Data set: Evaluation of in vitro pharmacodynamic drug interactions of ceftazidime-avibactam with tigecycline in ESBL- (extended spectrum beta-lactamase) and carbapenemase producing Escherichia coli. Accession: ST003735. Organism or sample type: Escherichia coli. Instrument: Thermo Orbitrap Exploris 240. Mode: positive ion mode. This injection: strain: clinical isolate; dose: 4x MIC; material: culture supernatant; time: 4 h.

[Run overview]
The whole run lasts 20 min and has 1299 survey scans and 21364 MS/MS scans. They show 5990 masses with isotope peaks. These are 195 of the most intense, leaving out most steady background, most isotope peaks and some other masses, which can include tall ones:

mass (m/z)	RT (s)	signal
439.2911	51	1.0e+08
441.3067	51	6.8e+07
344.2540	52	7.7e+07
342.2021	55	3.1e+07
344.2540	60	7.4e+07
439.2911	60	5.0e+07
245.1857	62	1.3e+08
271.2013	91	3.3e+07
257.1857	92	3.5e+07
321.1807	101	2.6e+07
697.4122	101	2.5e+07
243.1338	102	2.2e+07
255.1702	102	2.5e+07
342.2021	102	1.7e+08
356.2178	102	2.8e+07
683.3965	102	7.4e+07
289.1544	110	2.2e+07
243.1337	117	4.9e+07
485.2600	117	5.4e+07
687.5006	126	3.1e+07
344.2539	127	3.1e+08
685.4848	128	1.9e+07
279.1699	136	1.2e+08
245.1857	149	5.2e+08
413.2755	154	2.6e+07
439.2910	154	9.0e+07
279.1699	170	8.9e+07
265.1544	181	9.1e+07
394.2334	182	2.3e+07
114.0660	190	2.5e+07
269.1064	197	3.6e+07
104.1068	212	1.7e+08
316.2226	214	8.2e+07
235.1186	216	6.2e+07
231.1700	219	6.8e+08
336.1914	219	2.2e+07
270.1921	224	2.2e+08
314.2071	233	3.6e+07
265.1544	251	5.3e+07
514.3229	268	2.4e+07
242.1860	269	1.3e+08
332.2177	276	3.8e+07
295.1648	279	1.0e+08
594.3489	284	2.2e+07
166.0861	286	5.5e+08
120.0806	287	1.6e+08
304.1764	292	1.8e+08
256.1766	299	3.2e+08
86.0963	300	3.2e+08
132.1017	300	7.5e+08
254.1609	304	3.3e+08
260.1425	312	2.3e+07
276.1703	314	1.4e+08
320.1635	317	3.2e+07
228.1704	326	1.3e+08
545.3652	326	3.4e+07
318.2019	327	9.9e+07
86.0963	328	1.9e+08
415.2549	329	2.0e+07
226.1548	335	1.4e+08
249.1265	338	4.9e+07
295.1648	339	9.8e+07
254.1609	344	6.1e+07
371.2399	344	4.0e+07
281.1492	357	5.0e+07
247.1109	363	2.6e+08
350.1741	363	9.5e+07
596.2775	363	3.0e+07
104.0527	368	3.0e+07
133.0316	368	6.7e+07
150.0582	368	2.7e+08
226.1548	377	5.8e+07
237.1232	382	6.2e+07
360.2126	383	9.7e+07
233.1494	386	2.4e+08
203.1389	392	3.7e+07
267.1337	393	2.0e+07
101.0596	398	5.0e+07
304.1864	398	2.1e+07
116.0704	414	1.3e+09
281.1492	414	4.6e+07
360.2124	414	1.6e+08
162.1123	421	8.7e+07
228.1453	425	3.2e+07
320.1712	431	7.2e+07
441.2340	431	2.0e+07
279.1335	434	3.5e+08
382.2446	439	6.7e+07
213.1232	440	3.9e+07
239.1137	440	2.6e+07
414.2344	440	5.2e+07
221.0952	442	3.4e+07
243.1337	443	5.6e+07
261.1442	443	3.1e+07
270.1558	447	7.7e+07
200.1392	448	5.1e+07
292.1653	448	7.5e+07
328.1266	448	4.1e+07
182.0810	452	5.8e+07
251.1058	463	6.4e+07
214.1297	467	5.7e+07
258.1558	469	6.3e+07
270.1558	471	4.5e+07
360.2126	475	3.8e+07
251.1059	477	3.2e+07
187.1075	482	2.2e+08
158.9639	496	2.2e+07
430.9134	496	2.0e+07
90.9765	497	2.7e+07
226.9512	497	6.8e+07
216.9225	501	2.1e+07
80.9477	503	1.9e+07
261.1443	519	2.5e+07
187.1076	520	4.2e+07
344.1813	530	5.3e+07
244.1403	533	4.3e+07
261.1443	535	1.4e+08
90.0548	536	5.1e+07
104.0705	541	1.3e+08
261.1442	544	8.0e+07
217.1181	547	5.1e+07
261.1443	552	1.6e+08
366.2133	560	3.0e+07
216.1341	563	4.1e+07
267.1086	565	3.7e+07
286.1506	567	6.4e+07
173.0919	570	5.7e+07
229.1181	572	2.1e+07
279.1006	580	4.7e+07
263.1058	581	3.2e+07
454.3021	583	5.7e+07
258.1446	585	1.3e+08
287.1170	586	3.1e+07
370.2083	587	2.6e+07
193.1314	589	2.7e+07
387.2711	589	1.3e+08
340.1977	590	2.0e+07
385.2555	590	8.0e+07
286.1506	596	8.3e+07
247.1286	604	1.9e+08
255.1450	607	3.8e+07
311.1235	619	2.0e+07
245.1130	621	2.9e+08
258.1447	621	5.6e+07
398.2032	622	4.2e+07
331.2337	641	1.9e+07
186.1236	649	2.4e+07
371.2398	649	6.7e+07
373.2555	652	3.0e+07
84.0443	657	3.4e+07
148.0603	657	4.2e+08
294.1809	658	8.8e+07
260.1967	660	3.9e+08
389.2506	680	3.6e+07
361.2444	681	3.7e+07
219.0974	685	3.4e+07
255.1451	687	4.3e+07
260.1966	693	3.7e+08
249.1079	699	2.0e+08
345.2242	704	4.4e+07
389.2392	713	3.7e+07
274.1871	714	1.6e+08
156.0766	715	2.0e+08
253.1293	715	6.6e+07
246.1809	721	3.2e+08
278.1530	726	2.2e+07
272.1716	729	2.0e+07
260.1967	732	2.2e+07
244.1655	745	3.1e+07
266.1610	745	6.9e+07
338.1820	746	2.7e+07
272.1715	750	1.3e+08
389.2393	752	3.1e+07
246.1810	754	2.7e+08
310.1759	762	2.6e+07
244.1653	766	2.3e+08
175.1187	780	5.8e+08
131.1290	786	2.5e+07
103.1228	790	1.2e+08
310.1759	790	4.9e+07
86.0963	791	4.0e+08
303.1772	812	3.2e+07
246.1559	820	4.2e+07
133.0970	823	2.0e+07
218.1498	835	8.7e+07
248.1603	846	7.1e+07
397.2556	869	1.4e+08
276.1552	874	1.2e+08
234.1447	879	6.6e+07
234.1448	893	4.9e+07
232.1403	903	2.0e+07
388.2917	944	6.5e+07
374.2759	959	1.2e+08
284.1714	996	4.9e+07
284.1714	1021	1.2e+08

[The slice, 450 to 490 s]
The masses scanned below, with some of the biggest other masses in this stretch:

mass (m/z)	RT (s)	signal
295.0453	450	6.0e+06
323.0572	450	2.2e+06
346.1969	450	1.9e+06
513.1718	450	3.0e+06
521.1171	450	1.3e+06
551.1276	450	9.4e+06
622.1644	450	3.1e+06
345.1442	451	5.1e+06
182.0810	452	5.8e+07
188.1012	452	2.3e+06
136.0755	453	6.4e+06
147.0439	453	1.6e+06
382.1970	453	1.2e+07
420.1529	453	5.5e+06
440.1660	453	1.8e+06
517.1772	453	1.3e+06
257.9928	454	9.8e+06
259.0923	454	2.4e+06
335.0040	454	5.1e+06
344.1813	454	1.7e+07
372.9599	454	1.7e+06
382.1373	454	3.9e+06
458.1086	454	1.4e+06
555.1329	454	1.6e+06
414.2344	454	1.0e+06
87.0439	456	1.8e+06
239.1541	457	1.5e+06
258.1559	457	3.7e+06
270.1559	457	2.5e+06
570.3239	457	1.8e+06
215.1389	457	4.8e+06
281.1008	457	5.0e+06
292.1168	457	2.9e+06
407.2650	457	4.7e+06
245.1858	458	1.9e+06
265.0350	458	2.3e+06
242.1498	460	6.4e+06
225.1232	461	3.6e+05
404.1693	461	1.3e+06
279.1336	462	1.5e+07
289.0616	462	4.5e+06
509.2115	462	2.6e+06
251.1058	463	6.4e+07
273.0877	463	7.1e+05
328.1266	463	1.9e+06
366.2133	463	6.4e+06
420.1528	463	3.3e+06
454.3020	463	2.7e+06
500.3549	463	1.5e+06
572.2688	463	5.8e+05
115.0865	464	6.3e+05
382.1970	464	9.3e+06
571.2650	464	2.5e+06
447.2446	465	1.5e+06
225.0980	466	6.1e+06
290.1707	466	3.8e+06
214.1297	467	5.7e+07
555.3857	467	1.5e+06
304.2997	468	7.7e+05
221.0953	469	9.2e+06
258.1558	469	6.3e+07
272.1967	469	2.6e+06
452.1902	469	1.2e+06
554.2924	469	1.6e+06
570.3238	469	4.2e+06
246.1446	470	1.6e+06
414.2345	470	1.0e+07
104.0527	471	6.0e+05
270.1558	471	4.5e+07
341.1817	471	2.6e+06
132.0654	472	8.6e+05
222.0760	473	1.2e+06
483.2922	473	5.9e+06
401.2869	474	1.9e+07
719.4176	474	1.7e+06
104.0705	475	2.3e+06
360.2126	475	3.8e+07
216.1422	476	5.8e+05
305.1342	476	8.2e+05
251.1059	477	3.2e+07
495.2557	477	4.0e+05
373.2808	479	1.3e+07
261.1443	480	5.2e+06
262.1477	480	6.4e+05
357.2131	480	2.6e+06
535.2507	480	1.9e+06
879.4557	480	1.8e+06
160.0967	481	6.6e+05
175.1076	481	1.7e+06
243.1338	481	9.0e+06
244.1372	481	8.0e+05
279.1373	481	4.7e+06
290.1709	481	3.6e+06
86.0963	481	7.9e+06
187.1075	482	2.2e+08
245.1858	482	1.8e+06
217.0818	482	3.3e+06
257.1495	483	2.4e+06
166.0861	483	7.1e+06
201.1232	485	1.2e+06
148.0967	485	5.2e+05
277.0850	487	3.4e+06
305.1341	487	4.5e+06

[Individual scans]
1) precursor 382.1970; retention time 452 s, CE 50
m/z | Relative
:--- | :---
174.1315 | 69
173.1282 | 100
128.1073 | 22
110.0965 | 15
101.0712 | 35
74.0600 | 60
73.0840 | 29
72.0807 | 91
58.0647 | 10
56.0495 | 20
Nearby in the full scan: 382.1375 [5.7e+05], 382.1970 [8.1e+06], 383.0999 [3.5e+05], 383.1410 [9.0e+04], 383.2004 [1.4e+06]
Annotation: Tentatively Thr-Val-Tyr, CC(C)C(NC(=O)C(N)C(C)O)C(=O)NC(Cc1ccc(O)cc1)C(=O)O or a related isomer (C18H27N3O6, [M+H]+).
Peak formulas, by exact mass:
- 173.1282: C8H17N2O2+
- 128.1073: C7H14NO+
- 110.0965: C7H12N+
- 101.0712: C4H9N2O+
- 74.0600: C3H8NO+
- 72.0807: C4H10N+
- 58.0647: C3H8N+
- 56.0495: C3H6N+

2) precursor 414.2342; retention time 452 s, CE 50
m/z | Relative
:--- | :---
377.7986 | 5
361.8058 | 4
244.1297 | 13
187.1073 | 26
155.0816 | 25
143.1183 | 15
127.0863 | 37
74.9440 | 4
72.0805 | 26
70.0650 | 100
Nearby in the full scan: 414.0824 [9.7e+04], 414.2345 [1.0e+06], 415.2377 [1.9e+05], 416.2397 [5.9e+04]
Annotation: Tentatively CC(N)C(=O)NC(C(=O)NCC(=O)N1CCCC1C(=O)NC(C)C(=O)O)C(C)C or a related isomer (C18H31N5O6, [M+H]+).
Structure candidates for C18H31N5O6 [M+H]+, most likely first:
- 39% CC(N)C(=O)NC(C(=O)NCC(=O)N1CCCC1C(=O)NC(C)C(=O)O)C(C)C
- 3% CC(NC(=O)C1CCCN1C(=O)CNC(=O)C(C)NC(=O)C(N)C(C)C)C(=O)O (in silico)
- 58% something else
Peak formulas, by exact mass:
- 244.1297: C10H18N3O4+
- 187.1073: C8H15N2O3+
- 155.0816: C7H11N2O2+
- 143.1183: C7H15N2O+
- 127.0863: C6H11N2O+
- 72.0805: C4H10N+
- 70.0650: C4H8N+

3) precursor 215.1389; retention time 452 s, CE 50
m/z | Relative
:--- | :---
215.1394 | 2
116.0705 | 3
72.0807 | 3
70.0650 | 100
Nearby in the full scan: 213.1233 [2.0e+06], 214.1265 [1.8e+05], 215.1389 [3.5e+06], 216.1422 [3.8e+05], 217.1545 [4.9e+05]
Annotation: [M+H]+ of C10H18N2O3; probably H-Pro-Val-OH, CC(C)C(NC(=O)C1CCCN1)C(=O)O or a near isomer. Likely class: Carboxylic acids and derivatives.
Peak formulas, by exact mass:
- 215.1394: precursor
- 70.0650: C4H8N+

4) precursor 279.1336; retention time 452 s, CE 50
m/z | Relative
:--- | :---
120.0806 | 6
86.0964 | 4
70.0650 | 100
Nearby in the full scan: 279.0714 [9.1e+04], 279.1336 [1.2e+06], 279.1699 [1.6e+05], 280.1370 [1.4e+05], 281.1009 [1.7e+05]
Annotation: Ion formula probably C14H19N2O4+. Likely class: Carboxylic acids and derivatives.
Structure candidates for C14H18N2O4 [M+H]+, most likely first:
- 44% prolyltyrosine, O=C(O)C(Cc1ccc(O)cc1)NC(=O)C1CCCN1
- 56% something else
Peak formulas, by exact mass:
- 120.0806: C8H10N+
- 86.0964: C5H12N+
- 70.0650: C4H8N+

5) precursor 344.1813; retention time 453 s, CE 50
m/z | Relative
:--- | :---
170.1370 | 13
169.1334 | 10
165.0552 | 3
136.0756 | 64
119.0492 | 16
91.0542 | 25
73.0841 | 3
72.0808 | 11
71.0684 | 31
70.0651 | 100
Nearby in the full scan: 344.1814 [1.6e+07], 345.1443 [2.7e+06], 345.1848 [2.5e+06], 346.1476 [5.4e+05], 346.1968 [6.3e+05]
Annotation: Tentatively Pro-Val-Glu, CC(C)C(NC(=O)C1CCCN1)C(=O)NC(CCC(=O)O)C(=O)O or a related isomer (C15H25N3O6, [M+H]+).
Structure candidates for C15H25N3O6 [M+H]+, most likely first:
- 34% Pro-Val-Glu, CC(C)C(NC(=O)C1CCCN1)C(=O)NC(CCC(=O)O)C(=O)O
- 66% something else
Peak formulas, by exact mass:
- 169.1334: C9H17N2O+
- 136.0756: C8H10NO+
- 119.0492: C8H7O+
- 91.0542: C7H7+
- 72.0808: C4H10N+
- 70.0651: C4H8N+

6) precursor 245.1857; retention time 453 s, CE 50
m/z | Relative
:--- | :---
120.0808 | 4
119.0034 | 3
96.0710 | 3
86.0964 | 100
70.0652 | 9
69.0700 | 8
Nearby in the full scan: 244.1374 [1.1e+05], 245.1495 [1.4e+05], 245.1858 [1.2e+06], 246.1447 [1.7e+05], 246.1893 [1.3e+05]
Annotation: Tentatively H-Leu-Ile-OH, CCC(C)C(NC(=O)C(N)CC(C)C)C(=O)O or a related isomer (C12H24N2O3, [M+H]+). Likely class: Carboxylic acids and derivatives.
Peak formulas, by exact mass:
- 120.0808: C8H10N+
- 86.0964: C5H12N+
- 70.0652: C4H8N+
- 69.0700: C5H9+

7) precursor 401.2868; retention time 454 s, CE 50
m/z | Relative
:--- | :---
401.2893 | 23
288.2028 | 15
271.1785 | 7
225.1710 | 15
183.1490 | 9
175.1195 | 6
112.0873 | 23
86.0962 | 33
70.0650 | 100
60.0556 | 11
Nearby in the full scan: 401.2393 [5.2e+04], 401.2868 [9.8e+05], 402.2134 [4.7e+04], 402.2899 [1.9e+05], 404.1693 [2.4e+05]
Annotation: Tentatively Arg-Ile-Ile, CCC(C)C(NC(=O)C(NC(=O)C(N)CCCN=C(N)N)C(C)CC)C(=O)O or a related isomer (C18H36N6O4, [M+H]+).
Structure candidates for C18H36N6O4 [M+H]+, most likely first:
- 11% Arg-Ile-Ile, CCC(C)C(NC(=O)C(NC(=O)C(N)CCCN=C(N)N)C(C)CC)C(=O)O
- 5% Arg-Leu-Leu, CC(C)CC(NC(=O)C(CC(C)C)NC(=O)C(N)CCCN=C(N)N)C(=O)O
- 4% Arg-Leu-Ile, CCC(C)C(NC(=O)C(CC(C)C)NC(=O)C(N)CCCN=C(N)N)C(=O)O
- 80% something else
Peak formulas, by exact mass:
- 401.2893: precursor
- 288.2028: C12H26N5O3+
- 225.1710: C11H21N4O+
- 183.1490: C10H19N2O+
- 175.1195: C6H15N4O2+
- 112.0873: C5H10N3+
- 86.0962: C5H12N+
- 70.0650: C4H8N+

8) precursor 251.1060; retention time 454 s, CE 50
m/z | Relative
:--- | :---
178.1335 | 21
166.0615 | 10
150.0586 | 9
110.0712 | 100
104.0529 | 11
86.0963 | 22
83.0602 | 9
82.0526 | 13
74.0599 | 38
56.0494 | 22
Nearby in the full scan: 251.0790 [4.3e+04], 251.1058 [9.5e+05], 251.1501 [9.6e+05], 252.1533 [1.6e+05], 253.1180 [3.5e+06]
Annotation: Ion formula probably C9H19N2O4S+. The spectrum may be mixed.

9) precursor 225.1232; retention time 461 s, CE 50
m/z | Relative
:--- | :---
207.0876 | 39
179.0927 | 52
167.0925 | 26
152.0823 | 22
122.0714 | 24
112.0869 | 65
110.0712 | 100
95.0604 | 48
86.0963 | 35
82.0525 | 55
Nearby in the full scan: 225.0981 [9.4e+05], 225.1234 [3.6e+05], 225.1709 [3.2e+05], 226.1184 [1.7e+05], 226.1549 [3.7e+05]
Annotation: Ion formula C11H17N2O3+; adduct and structure open. This scan alone may not settle the call. The spectrum may be mixed.

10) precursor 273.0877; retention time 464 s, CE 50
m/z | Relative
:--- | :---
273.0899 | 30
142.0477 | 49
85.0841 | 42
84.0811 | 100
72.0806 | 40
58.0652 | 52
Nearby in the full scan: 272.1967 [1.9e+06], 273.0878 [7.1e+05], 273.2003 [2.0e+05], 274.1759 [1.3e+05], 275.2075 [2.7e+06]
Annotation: Elutes with scan 8, and together they fit one molecule, C9H18N2O4S, as [M+H]+ there and [M+Na]+ here. [M+Na]+ of C9H18N2O4S; probably Thr-Met, CSCCC(NC(=O)C(N)C(C)O)C(=O)O or a near isomer. Another ion of the same compound would help confirm this.
Peak formulas, by exact mass:
- 273.0899: precursor
- 142.0477: C4H9NNaO3+
- 84.0811: C5H10N+
- 72.0806: C4H10N+
- 58.0652: C3H8N+

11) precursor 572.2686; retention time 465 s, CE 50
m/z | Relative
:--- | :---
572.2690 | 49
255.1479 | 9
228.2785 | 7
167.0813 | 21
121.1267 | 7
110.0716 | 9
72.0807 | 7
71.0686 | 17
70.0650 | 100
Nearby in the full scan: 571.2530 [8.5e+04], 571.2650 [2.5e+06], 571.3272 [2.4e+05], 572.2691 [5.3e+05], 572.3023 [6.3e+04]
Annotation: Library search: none. Ranked ion formulas (unconfirmed): C21H43N5O11P+, score 0.26. Small ions: 167.0813 C8H11N2O2+, 110.0716 C5H8N3+, 72.0807 C4H10N+, 70.0650 C4H8N+.

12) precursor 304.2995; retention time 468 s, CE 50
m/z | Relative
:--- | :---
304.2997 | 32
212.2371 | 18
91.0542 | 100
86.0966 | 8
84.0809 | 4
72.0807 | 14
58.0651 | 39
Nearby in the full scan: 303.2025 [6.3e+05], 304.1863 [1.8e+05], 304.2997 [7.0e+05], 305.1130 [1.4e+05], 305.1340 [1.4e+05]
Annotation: Ion formula C21H38N+; adduct and structure open.
Peak formulas, by exact mass:
- 304.2997: precursor
- 212.2371: C14H30N+ loss of C7H8
- 91.0542: C7H7+
- 86.0966: C5H12N+
- 84.0809: C5H10N+
- 72.0807: C4H10N+
- 58.0651: C3H8N+

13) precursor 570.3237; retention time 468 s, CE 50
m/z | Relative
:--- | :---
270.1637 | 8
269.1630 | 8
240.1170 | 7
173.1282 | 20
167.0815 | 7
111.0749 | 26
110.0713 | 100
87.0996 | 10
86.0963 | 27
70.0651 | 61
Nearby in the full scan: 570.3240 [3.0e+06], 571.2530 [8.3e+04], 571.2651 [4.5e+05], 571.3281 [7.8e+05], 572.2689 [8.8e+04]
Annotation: Likely formula C25H43N7O8 ([M+H]+, ion C25H44N7O8+).
Peak formulas, by exact mass:
- 173.1282: C8H17N2O2+
- 167.0815: C8H11N2O2+
- 110.0713: C5H8N3+
- 86.0963: C5H12N+
- 70.0651: C4H8N+

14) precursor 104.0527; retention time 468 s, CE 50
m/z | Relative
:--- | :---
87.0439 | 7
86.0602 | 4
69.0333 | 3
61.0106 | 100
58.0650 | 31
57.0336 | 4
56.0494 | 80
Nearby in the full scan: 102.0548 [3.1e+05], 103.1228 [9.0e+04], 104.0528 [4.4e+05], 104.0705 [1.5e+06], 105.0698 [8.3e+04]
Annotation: Ion formula C4H10NS+; adduct and structure open. Possibly formed in the source.
Peak formulas, by exact mass:
- 61.0106: C2H5S+ loss of C2H5N
- 58.0650: C3H8N+ loss of CH2S
- 56.0494: C3H6N+ loss of CH4S

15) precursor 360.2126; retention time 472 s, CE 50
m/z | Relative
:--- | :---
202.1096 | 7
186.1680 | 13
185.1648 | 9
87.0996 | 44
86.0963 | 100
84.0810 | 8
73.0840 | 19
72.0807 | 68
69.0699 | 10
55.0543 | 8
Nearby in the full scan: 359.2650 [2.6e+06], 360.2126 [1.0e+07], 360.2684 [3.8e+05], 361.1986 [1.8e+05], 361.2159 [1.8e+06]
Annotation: Tentatively Ile-Val-Glu, CCC(C)C(N)C(=O)NC(C(=O)NC(CCC(=O)O)C(=O)O)C(C)C or a related isomer (C16H29N3O6, [M+H]+). Likely class: Polypeptides.
Structure candidates for C16H29N3O6 [M+H]+, most likely first:
- 28% Ile-Val-Glu, CCC(C)C(N)C(=O)NC(C(=O)NC(CCC(=O)O)C(=O)O)C(C)C
- 6% Leu-Val-Glu, CC(C)CC(N)C(=O)NC(C(=O)NC(CCC(=O)O)C(=O)O)C(C)C
- 4% Val-Ile-Glu, CCC(C)C(NC(=O)C(N)C(C)C)C(=O)NC(CCC(=O)O)C(=O)O
- 62% something else
Peak formulas, by exact mass:
- 185.1648: C10H21N2O+
- 86.0963: C5H12N+
- 84.0810: C5H10N+
- 72.0807: C4H10N+
- 69.0699: C5H9+
- 55.0543: C4H7+

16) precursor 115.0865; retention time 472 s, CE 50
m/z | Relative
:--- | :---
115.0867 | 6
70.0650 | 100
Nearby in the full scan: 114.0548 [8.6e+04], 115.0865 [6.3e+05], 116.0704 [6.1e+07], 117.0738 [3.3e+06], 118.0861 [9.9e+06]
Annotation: Likely formula C5H10N2O ([M+H]+, ion C5H11N2O+). Likely class: Carboxylic acids and derivatives.
Structure candidates, most likely first:
- 16% Ornithine, NCCCC(N)C(=O)O as [M+H-H2O]+
- 4% prolinamide, NC(=O)C1CCCN1 as [M+H]+
- 80% something else
Peak formulas, by exact mass:
- 115.0867: precursor
- 70.0650: C4H8N+ loss of CH3NO

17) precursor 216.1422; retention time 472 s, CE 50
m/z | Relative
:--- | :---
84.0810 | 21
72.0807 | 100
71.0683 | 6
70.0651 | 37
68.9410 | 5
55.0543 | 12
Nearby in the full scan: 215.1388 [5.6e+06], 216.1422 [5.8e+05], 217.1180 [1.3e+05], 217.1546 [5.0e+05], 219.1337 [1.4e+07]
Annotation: Ion formula probably C11H22NOS+.
Peak formulas, by exact mass:
- 84.0810: C5H10N+
- 72.0807: C4H10N+
- 70.0651: C4H8N+
- 55.0543: C4H7+

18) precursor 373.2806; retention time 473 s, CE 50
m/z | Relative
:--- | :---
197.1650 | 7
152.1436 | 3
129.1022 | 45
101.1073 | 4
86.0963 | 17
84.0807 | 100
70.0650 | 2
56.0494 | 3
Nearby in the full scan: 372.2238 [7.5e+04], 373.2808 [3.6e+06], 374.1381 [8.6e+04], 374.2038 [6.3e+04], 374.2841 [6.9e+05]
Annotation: Tentatively Leu-Lys-Leu, CC(C)CC(N)C(=O)NC(CCCCN)C(=O)NC(CC(C)C)C(=O)O or a related isomer (C18H36N4O4, [M+H]+). Likely class: Polypeptides.
Peak formulas, by exact mass:
- 197.1650: C11H21N2O+
- 129.1022: C6H13N2O+
- 86.0963: C5H12N+
- 84.0807: C5H10N+

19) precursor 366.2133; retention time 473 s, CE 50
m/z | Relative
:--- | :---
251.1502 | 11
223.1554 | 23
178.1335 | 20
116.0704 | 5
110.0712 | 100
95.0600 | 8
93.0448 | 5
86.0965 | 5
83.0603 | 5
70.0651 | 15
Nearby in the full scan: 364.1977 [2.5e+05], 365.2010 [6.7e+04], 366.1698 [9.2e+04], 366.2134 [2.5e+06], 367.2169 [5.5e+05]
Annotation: Tentatively CCC(C)C(N)C(=O)NC(Cc1cnc[nH]1)C(=O)N1CCCC1C(=O)O or a related isomer (C17H27N5O4, [M+H]+).
Structure candidates for C17H27N5O4 [M+H]+, most likely first:
- 10% CCC(C)C(N)C(=O)NC(Cc1cnc[nH]1)C(=O)N1CCCC1C(=O)O
- 7% CCC(C)C(NC(=O)C(N)Cc1cnc[nH]1)C(=O)N1CCCC1C(=O)O
- 83% something else
Peak formulas, by exact mass:
- 251.1502: C12H19N4O2+
- 223.1554: C11H19N4O+
- 178.1335: C10H16N3+
- 116.0704: C5H10NO2+
- 110.0712: C5H8N3+
- 95.0600: C5H7N2+
- 93.0448: C5H5N2+
- 86.0965: C5H12N+
- 83.0603: C4H7N2+
- 70.0651: C4H8N+

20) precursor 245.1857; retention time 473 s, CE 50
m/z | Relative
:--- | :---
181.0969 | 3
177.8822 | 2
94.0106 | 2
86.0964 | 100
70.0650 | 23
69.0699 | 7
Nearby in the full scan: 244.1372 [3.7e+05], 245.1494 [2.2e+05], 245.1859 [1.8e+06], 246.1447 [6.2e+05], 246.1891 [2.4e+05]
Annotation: Tentatively H-Leu-Ile-OH, CCC(C)C(NC(=O)C(N)CC(C)C)C(=O)O or a related isomer (C12H24N2O3, [M+H]+).
Peak formulas, by exact mass:
- 86.0964: C5H12N+
- 70.0650: C4H8N+
- 69.0699: C5H9+

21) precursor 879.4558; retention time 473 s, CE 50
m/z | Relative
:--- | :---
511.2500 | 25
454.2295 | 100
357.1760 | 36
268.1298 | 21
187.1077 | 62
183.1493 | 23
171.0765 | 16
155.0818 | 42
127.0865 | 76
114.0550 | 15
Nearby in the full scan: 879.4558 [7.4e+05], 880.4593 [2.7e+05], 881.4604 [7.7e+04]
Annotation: Ion formula probably C39H63N10O13+.
Peak formulas, by exact mass:
- 187.1077: C8H15N2O3+
- 183.1493: C10H19N2O+
- 171.0765: C7H11N2O3+
- 155.0818: C7H11N2O2+
- 127.0865: C6H11N2O+
- 114.0550: C5H8NO2+

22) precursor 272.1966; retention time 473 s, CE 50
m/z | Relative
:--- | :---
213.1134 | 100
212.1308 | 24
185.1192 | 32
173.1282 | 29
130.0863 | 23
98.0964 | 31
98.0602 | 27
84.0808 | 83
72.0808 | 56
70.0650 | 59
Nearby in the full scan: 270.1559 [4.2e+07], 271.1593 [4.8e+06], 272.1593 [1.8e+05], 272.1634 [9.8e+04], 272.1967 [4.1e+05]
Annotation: Likely formula C13H25N3O3 ([M+H]+, ion C13H26N3O3+). This scan alone may not settle the call.
Peak formulas, by exact mass:
- 185.1192: C13H15N+•
- 173.1282: C8H17N2O2+ loss of C5H9NO
- 130.0863: C6H12NO2+
- 98.0964: C6H12N+
- 98.0602: C5H8NO+
- 84.0808: C5H10N+
- 72.0808: C4H10N+
- 70.0650: C4H8N+

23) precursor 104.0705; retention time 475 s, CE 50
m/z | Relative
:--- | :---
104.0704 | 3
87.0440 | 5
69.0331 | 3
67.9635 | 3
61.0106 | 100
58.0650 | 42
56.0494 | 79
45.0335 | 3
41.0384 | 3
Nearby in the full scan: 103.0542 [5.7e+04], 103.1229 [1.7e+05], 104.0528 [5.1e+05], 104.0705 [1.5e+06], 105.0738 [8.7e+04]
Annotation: Likely formula C4H9NO2 ([M+H]+, ion C4H10NO2+).
Structure candidates for C4H9NO2 [M+H]+, most likely first:
- 11% (3-aminooxetan-3-yl)methanol, NC1(CO)COC1
- 89% something else
Peak formulas, by exact mass:
- 104.0704: precursor
- 87.0440: C4H7O2+ loss of NH3
- 58.0650: C3H8N+ loss of CH2O2
- 56.0494: C3H6N+ loss of CH4O2

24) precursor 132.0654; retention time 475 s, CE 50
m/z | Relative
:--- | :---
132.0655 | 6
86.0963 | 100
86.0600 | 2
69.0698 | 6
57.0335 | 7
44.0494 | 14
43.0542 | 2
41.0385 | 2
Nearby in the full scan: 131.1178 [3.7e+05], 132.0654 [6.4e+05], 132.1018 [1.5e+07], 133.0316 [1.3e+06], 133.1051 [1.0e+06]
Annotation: Ion formula C5H10NO3+; adduct and structure open. Some main peaks are unassigned, so the spectrum may be mixed. The spectrum may be mixed.

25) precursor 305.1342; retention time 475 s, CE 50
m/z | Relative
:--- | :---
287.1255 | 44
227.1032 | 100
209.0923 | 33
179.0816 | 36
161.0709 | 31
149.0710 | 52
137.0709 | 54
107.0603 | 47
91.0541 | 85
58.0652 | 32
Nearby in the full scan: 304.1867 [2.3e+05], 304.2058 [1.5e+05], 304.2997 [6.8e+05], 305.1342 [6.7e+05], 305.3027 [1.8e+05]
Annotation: Tentatively Deoxyfructosazine, OCC(O)C(O)Cc1cnc(C(O)C(O)C(O)CO)cn1 or a related isomer (C12H20N2O7, [M+H]+). Likely class: Diazines.
Structure candidates for C12H20N2O7 [M+H]+, most likely first:
- 23% Deoxyfructosazine, OCC(O)C(O)Cc1cnc(C(O)C(O)C(O)CO)cn1
- 16% OCC(O)C(O)Cc1cncc(C(O)C(O)C(O)CO)n1
- 7% OCC(O)CC(O)c1cnc(C(O)C(O)C(O)CO)cn1
- 54% something else
Peak formulas, by exact mass:
- 227.1032: C10H15N2O4+ loss of C2H6O3
- 209.0923: C10H13N2O3+
- 179.0816: C9H11N2O2+
- 161.0709: C9H9N2O+
- 149.0710: C8H9N2O+
- 137.0709: C7H9N2O+
- 107.0603: C6H7N2+
- 91.0541: C7H7+
- 58.0652: C3H8N+

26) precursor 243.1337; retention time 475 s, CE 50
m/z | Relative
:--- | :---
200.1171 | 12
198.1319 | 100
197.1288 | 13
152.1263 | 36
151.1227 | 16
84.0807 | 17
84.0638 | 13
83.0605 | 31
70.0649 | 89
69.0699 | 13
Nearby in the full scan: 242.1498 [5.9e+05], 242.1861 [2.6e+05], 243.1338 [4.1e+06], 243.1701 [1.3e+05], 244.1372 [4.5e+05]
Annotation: Ion formula probably C11H19N2O4+. Likely class: Carboxylic acids and derivatives. This scan alone may not settle the call.
Peak formulas, by exact mass:
- 197.1288: C10H17N2O2+ loss of CH2O2
- 151.1227: C9H15N2+ loss of C2H4O4
- 84.0807: C5H10N+
- 83.0605: C4H7N2+
- 70.0649: C4H8N+
- 69.0699: C5H9+

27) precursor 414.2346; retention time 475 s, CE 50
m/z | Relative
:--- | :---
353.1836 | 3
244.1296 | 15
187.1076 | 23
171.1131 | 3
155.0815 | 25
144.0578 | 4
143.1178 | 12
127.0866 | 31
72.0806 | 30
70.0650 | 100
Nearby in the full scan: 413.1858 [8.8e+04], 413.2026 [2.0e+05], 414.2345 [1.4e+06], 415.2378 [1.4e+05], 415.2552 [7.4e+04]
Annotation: Tentatively CC(N)C(=O)NC(C(=O)NCC(=O)N1CCCC1C(=O)NC(C)C(=O)O)C(C)C or a related isomer (C18H31N5O6, [M+H]+). Likely class: Polypeptides.
Structure candidates for C18H31N5O6 [M+H]+, most likely first:
- 39% CC(N)C(=O)NC(C(=O)NCC(=O)N1CCCC1C(=O)NC(C)C(=O)O)C(C)C
- 3% CC(NC(=O)C1CCCN1C(=O)CNC(=O)C(C)NC(=O)C(N)C(C)C)C(=O)O (in silico)
- 58% something else
Peak formulas, by exact mass:
- 244.1296: C10H18N3O4+
- 187.1076: C8H15N2O3+
- 155.0815: C7H11N2O2+
- 143.1178: C7H15N2O+
- 127.0866: C6H11N2O+
- 72.0806: C4H10N+
- 70.0650: C4H8N+

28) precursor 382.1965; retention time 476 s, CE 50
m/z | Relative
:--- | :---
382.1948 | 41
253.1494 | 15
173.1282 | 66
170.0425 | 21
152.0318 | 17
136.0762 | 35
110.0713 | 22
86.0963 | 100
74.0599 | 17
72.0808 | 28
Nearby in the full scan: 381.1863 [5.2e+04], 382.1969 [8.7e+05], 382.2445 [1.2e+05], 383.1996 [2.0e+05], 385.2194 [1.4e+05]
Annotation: Likely formula C18H27N3O6 ([M+H]+, ion C18H28N3O6+). Likely class: Polypeptides.
Structure candidates for C18H27N3O6 [M+H]+, most likely first:
- 24% Leu-Ser-Tyr, CC(C)CC(N)C(=O)NC(CO)C(=O)NC(Cc1ccc(O)cc1)C(=O)O
- 15% Ile-Ser-Tyr, CCC(C)C(N)C(=O)NC(CO)C(=O)NC(Cc1ccc(O)cc1)C(=O)O
- 61% something else
Peak formulas, by exact mass:
- 382.1948: precursor
- 173.1282: C8H17N2O2+
- 136.0762: C8H10NO+
- 110.0713: C5H8N3+
- 86.0963: C5H12N+
- 74.0599: C3H8NO+
- 72.0808: C4H10N+

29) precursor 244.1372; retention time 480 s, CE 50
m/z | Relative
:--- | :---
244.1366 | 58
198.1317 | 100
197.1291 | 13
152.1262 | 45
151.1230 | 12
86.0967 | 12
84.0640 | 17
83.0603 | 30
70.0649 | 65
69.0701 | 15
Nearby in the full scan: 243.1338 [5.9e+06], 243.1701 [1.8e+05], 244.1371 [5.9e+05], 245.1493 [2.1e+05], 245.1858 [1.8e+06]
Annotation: Ion formula probably C11H19N2O4+. The selected precursor is its M+1 isotope peak.

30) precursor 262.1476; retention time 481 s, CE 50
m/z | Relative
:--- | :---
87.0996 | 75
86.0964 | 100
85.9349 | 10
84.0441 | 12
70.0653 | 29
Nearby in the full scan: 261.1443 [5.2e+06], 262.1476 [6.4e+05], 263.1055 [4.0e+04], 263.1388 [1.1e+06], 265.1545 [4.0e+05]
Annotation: [M+H]+ of C11H20N2O5; probably Leu-Glu, CC(C)CC(N)C(=O)NC(CCC(=O)O)C(=O)O or a near isomer. The selected precursor is its M+1 isotope peak.

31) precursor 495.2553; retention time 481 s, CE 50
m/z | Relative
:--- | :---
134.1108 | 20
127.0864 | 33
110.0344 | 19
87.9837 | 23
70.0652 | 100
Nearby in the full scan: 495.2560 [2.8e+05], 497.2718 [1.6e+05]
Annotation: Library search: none. No formula scored well. Small ions: 127.0864 C6H11N2O+, 110.0344 C4H4N3O+, 70.0652 C4H8N+.

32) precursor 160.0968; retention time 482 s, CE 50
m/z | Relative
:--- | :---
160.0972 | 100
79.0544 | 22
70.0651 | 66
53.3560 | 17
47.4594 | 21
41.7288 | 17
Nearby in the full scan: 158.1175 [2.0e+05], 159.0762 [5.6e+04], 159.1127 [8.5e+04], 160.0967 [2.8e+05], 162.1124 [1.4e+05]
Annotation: Likely formula C7H13NO3 ([M+H]+, ion C7H14NO3+). This scan alone may not settle the call.
Peak formulas, by exact mass:
- 160.0972: precursor
- 79.0544: C6H7+
- 70.0651: C4H8N+ loss of C3H6O3

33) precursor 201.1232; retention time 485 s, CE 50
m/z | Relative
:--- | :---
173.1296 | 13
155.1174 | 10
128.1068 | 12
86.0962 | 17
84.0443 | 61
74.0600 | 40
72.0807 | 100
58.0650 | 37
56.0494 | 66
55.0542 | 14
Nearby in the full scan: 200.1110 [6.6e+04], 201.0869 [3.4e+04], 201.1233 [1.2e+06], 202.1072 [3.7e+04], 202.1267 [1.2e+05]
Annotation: Ion formula C9H17N2O3+; adduct and structure open.
Peak formulas, by exact mass:
- 155.1174: C8H15N2O+ loss of CH2O2
- 128.1068: C7H14NO+ loss of C2H3NO2
- 86.0962: C5H12N+
- 84.0443: C4H6NO+
- 74.0600: C3H8NO+
- 72.0807: C4H10N+
- 58.0650: C3H8N+
- 56.0494: C3H6N+
- 55.0542: C4H7+

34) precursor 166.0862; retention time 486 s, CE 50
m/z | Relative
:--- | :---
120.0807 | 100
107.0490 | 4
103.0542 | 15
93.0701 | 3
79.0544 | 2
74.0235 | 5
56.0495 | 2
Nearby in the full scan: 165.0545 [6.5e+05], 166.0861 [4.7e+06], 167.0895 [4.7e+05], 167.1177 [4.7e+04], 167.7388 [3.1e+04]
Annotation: [M+H]+ of Phenylalanine (C9H11NO2); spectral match. NC(Cc1ccccc1)C(=O)O. Belongs to Organic acids and derivatives > Carboxylic acids and derivatives.
Peak formulas, by exact mass:
- 120.0807: C8H10N+ loss of CH2O2
- 107.0490: C7H7O+ loss of C2H5NO
- 103.0542: C8H7+ loss of CH5NO2
- 93.0701: C7H9+ loss of C2H3NO2
- 79.0544: C6H7+ loss of C3H5NO2

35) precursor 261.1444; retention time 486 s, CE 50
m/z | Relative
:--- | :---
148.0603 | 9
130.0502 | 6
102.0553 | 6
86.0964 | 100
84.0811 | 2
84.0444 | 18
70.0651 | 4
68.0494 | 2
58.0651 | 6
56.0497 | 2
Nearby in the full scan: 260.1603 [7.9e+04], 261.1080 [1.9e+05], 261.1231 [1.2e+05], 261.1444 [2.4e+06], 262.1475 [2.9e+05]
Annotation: Level 3: C11H20N2O5 | [M+H]+ | Leu-Glu or isomer | CC(C)CC(N)C(=O)NC(CCC(=O)O)C(=O)O Alternative with the same formula: Isoleucylglutamate (CCC(C)C(N)C(=O)NC(CCC(=O)O)C(=O)O). (Carboxylic acids and derivatives).
Peak formulas, by exact mass:
- 148.0603: C5H10NO4+
- 130.0502: C5H8NO3+
- 102.0553: C4H8NO2+
- 86.0964: C5H12N+
- 84.0811: C5H10N+
- 84.0444: C4H6NO+
- 70.0651: C4H8N+

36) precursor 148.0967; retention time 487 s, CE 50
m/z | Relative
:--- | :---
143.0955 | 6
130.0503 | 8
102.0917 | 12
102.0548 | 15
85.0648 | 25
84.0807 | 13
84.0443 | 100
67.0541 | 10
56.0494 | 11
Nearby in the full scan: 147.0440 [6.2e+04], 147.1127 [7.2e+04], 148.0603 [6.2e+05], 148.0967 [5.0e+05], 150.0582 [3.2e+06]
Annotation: Ion formula C6H14NO3+; adduct and structure open.
Peak formulas, by exact mass:
- 102.0917: C5H12NO+ loss of CH2O2
- 102.0548: C4H8NO2+ loss of C2H6O
- 85.0648: C5H9O+ loss of CH5NO2
- 84.0807: C5H10N+ loss of CH2O2 + H2O
- 84.0443: C4H6NO+
- 67.0541: C5H7+
- 56.0494: C3H6N+ loss of C3H8O3

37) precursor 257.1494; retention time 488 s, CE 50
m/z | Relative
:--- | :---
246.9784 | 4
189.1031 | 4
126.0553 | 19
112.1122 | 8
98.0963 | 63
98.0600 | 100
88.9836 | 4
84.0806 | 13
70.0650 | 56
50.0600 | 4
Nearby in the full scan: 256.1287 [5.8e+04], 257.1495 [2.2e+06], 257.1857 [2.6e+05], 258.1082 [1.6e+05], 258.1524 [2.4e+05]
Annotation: Ion formula C12H21N2O4+; adduct and structure open. Likely class: Carboxylic acids and derivatives.
Structure candidates for C12H20N2O4 [M+H]+, most likely first:
- 6% CCC(C)C(NC(=O)C1CCCN1C=O)C(=O)O (in silico)
- 4% CC(C)CC(NC(=O)C1CCCN1C=O)C(=O)O (in silico)
- 90% something else
Peak formulas, by exact mass:
- 189.1031: C11H13N2O+
- 126.0553: C6H8NO2+
- 112.1122: C7H14N+
- 98.0963: C6H12N+
- 98.0600: C5H8NO+
- 84.0806: C5H10N+
- 70.0650: C4H8N+

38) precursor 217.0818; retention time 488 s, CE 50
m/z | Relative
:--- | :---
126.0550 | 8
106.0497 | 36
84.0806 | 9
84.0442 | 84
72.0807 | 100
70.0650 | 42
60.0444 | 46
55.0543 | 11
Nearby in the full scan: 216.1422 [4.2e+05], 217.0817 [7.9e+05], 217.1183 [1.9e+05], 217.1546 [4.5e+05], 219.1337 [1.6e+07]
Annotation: Ion formula probably C8H13N2O5+.
Structure candidates, most likely first:
- 8% O=C1CCC(C(=O)NC(CO)C(=O)O)N1 as [M+H]+
- 4% H-glu-ser-oh, NC(CCC(=O)O)C(=O)NC(CO)C(=O)O as [M+H-H2O]+
- 88% something else
Peak formulas, by exact mass:
- 126.0550: C6H8NO2+ loss of C2H5NO3
- 106.0497: C3H8NO3+
- 84.0806: C5H10N+
- 84.0442: C4H6NO+
- 72.0807: C4H10N+
- 70.0650: C4H8N+
- 60.0444: C2H6NO+
- 55.0543: C4H7+

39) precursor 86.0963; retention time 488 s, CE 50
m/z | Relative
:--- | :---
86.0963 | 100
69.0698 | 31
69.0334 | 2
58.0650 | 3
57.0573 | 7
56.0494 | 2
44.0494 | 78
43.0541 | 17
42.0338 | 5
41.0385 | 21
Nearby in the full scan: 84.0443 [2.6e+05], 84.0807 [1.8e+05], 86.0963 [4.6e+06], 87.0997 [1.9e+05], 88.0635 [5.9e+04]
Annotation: Ion formula C5H12N+; adduct and structure open.
Peak formulas, by exact mass:
- 86.0963: precursor
- 69.0698: C5H9+ loss of NH3
- 44.0494: C2H6N+ loss of C3H6
- 43.0541: C3H7+ loss of C2H5N
- 42.0338: C2H4N+ loss of C3H8
- 41.0385: C3H5+ loss of C2H7N

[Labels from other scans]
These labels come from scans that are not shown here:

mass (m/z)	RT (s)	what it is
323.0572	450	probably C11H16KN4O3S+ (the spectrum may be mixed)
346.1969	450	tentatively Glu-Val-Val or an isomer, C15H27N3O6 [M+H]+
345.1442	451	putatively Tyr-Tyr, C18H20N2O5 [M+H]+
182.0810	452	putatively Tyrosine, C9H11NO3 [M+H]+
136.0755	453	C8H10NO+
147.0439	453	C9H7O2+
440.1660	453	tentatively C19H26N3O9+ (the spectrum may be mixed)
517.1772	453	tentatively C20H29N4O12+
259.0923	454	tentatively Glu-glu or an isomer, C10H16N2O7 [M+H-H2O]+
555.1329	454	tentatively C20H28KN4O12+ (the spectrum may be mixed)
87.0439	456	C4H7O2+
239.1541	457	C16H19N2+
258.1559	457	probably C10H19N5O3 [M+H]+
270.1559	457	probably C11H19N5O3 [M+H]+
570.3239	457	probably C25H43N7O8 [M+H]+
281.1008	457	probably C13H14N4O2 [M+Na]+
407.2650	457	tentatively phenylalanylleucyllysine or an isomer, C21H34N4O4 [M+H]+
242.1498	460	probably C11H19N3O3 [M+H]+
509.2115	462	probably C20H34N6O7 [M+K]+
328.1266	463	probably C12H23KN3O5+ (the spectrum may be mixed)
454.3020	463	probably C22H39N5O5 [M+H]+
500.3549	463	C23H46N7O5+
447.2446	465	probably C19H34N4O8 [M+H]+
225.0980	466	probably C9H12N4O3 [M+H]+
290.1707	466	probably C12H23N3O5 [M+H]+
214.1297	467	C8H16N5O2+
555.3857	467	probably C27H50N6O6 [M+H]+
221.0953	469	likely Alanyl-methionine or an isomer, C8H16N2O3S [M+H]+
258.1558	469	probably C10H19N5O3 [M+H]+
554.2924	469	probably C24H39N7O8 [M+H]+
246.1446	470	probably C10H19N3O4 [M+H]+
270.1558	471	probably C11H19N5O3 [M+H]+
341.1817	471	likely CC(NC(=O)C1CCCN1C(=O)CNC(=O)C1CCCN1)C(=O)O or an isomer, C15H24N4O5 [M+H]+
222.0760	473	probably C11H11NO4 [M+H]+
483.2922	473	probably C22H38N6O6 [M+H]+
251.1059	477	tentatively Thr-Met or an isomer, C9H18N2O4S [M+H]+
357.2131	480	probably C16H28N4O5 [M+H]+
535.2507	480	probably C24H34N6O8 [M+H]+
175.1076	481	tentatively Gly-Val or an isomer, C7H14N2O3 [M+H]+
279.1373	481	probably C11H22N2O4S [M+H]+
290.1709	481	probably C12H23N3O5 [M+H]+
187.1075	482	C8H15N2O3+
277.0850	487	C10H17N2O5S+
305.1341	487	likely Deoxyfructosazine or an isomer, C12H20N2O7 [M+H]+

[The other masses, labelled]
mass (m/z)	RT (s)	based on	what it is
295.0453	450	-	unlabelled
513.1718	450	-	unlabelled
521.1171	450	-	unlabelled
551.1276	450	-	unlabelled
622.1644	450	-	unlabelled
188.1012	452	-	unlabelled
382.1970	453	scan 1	tentatively Thr-Val-Tyr or an isomer, C18H27N3O6 [M+H]+
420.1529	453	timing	probably [M+K]+ of the molecule that gives 382.1970 (tentatively Thr-Val-Tyr or an isomer)
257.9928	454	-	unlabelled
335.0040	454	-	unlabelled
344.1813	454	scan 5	tentatively Pro-Val-Glu or an isomer, C15H25N3O6 [M+H]+
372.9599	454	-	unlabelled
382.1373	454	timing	probably [M+K]+ of the molecule that gives 344.1813 (tentatively Pro-Val-Glu or an isomer)
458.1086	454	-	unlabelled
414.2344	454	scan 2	tentatively CC(N)C(=O)NC(C(=O)NCC(=O)N1CCCC1C(=O)NC(C)C(=O)O)C(C)C or an isomer, C18H31N5O6 [M+H]+
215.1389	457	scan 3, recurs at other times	likely H-Pro-Val-OH or an isomer, C10H18N2O3 [M+H]+ (perhaps background, or a peak's tail)
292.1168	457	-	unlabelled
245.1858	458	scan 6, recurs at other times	tentatively H-Leu-Ile-OH or an isomer, C12H24N2O3 [M+H]+ (perhaps background, or a peak's tail)
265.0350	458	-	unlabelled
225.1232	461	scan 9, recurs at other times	probably C11H17N2O3+ (the spectrum may be mixed) (perhaps background, or a peak's tail)
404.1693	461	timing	probably [M+K]+ of the molecule that gives 366.2133 (C17H27N5O4)
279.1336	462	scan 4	tentatively C14H19N2O4+
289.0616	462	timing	probably [M+K]+ of the molecule that gives 273.0877 (likely Thr-Met or an isomer)
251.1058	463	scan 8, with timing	probably [M+H]+ of the molecule that gives 273.0877 (likely Thr-Met or an isomer)
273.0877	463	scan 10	likely Thr-Met or an isomer, C9H18N2O4S [M+Na]+
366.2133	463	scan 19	tentatively CCC(C)C(N)C(=O)NC(Cc1cnc[nH]1)C(=O)N1CCCC1C(=O)O or an isomer, C17H27N5O4 [M+H]+
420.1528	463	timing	probably [M+K]+ of the molecule that gives 382.1970 (C18H27N3O6)
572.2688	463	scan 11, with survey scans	probably an isotope peak of 571.2650
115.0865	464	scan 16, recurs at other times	probably C5H10N2O [M+H]+ (perhaps background, or a peak's tail)
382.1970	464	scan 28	probably C18H27N3O6 [M+H]+
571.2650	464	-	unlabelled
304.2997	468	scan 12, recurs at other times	C21H38N+ (perhaps background, or a peak's tail)
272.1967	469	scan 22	probably C13H25N3O3 [M+H]+
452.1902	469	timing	probably [M+K]+ of the molecule that gives 414.2345 (C18H31N5O6)
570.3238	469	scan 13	probably C25H43N7O8 [M+H]+
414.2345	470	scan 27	tentatively CC(N)C(=O)NC(C(=O)NCC(=O)N1CCCC1C(=O)NC(C)C(=O)O)C(C)C or an isomer, C18H31N5O6 [M+H]+
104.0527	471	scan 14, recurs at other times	C4H10NS+ (perhaps background, or a peak's tail)
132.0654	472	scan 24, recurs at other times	probably C5H10NO3+ (the spectrum may be mixed) (perhaps background, or a peak's tail)
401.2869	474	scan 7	tentatively Arg-Ile-Ile or an isomer, C18H36N6O4 [M+H]+
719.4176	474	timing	probably [2M+H]+ of the molecule that gives 360.2126 (tentatively Ile-Val-Glu or an isomer)
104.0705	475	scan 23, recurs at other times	probably C4H9NO2 [M+H]+ (perhaps background, or a peak's tail)
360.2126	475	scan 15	tentatively Ile-Val-Glu or an isomer, C16H29N3O6 [M+H]+
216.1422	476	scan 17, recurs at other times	tentatively C11H22NOS+ (perhaps background, or a peak's tail)
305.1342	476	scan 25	tentatively Deoxyfructosazine or an isomer, C12H20N2O7 [M+H]+
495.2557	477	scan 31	unlabelled
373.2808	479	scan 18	tentatively Leu-Lys-Leu or an isomer, C18H36N4O4 [M+H]+
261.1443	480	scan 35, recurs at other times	tentatively Leu-Glu or an isomer, C11H20N2O5 [M+H]+ (perhaps background, or a peak's tail)
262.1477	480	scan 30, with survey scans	probably an isotope peak of 261.1443
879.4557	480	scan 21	tentatively C39H63N10O13+
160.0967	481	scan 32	probably C7H13NO3 [M+H]+
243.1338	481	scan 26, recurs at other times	tentatively C11H19N2O4+ (perhaps background, or a peak's tail)
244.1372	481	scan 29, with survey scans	probably an isotope peak of 243.1338
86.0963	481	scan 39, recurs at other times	C5H12N+ (perhaps background, or a peak's tail)
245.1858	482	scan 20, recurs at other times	tentatively H-Leu-Ile-OH or an isomer, C12H24N2O3 [M+H]+ (perhaps background, or a peak's tail)
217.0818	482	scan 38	tentatively C8H13N2O5+
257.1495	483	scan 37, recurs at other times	C12H21N2O4+ (perhaps background, or a peak's tail)
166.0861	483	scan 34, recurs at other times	putatively Phenylalanine, C9H11NO2 [M+H]+ (perhaps background, or a peak's tail)
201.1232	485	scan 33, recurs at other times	C9H17N2O3+ (perhaps background, or a peak's tail)
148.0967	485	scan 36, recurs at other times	C6H14NO3+ (perhaps background, or a peak's tail)

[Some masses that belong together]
- At 453 s, 2 masses probably come from one molecule, tentatively Thr-Val-Tyr or an isomer (C18H27N3O6): 382.1970 [M+H]+ and 420.1529 [M+K]+.
- At 454 s, 2 masses probably come from one molecule, tentatively Pro-Val-Glu or an isomer (C15H25N3O6): 344.1813 [M+H]+ and 382.1373 [M+K]+.
- At 463 s, 3 masses probably come from one molecule, likely Thr-Met or an isomer (C9H18N2O4S): 273.0877 [M+Na]+, 251.1058 [M+H]+ and 289.0616 [M+K]+.
- At 463 s, 2 masses probably come from one molecule, tentatively CCC(C)C(N)C(=O)NC(Cc1cnc[nH]1)C(=O)N1CCCC1C(=O)O or an isomer (C17H27N5O4): 366.2133 [M+H]+ and 404.1693 [M+K]+.
- At 464 s, 2 masses probably come from one molecule, C18H27N3O6: 382.1970 [M+H]+ and 420.1528 [M+K]+.
- At 470 s, 2 masses probably come from one molecule, tentatively CC(N)C(=O)NC(C(=O)NCC(=O)N1CCCC1C(=O)NC(C)C(=O)O)C(C)C or an isomer (C18H31N5O6): 414.2345 [M+H]+ and 452.1902 [M+K]+.
- At 475 s, 2 masses probably come from one molecule, tentatively Ile-Val-Glu or an isomer (C16H29N3O6): 360.2126 [M+H]+ and 719.4176 [2M+H]+.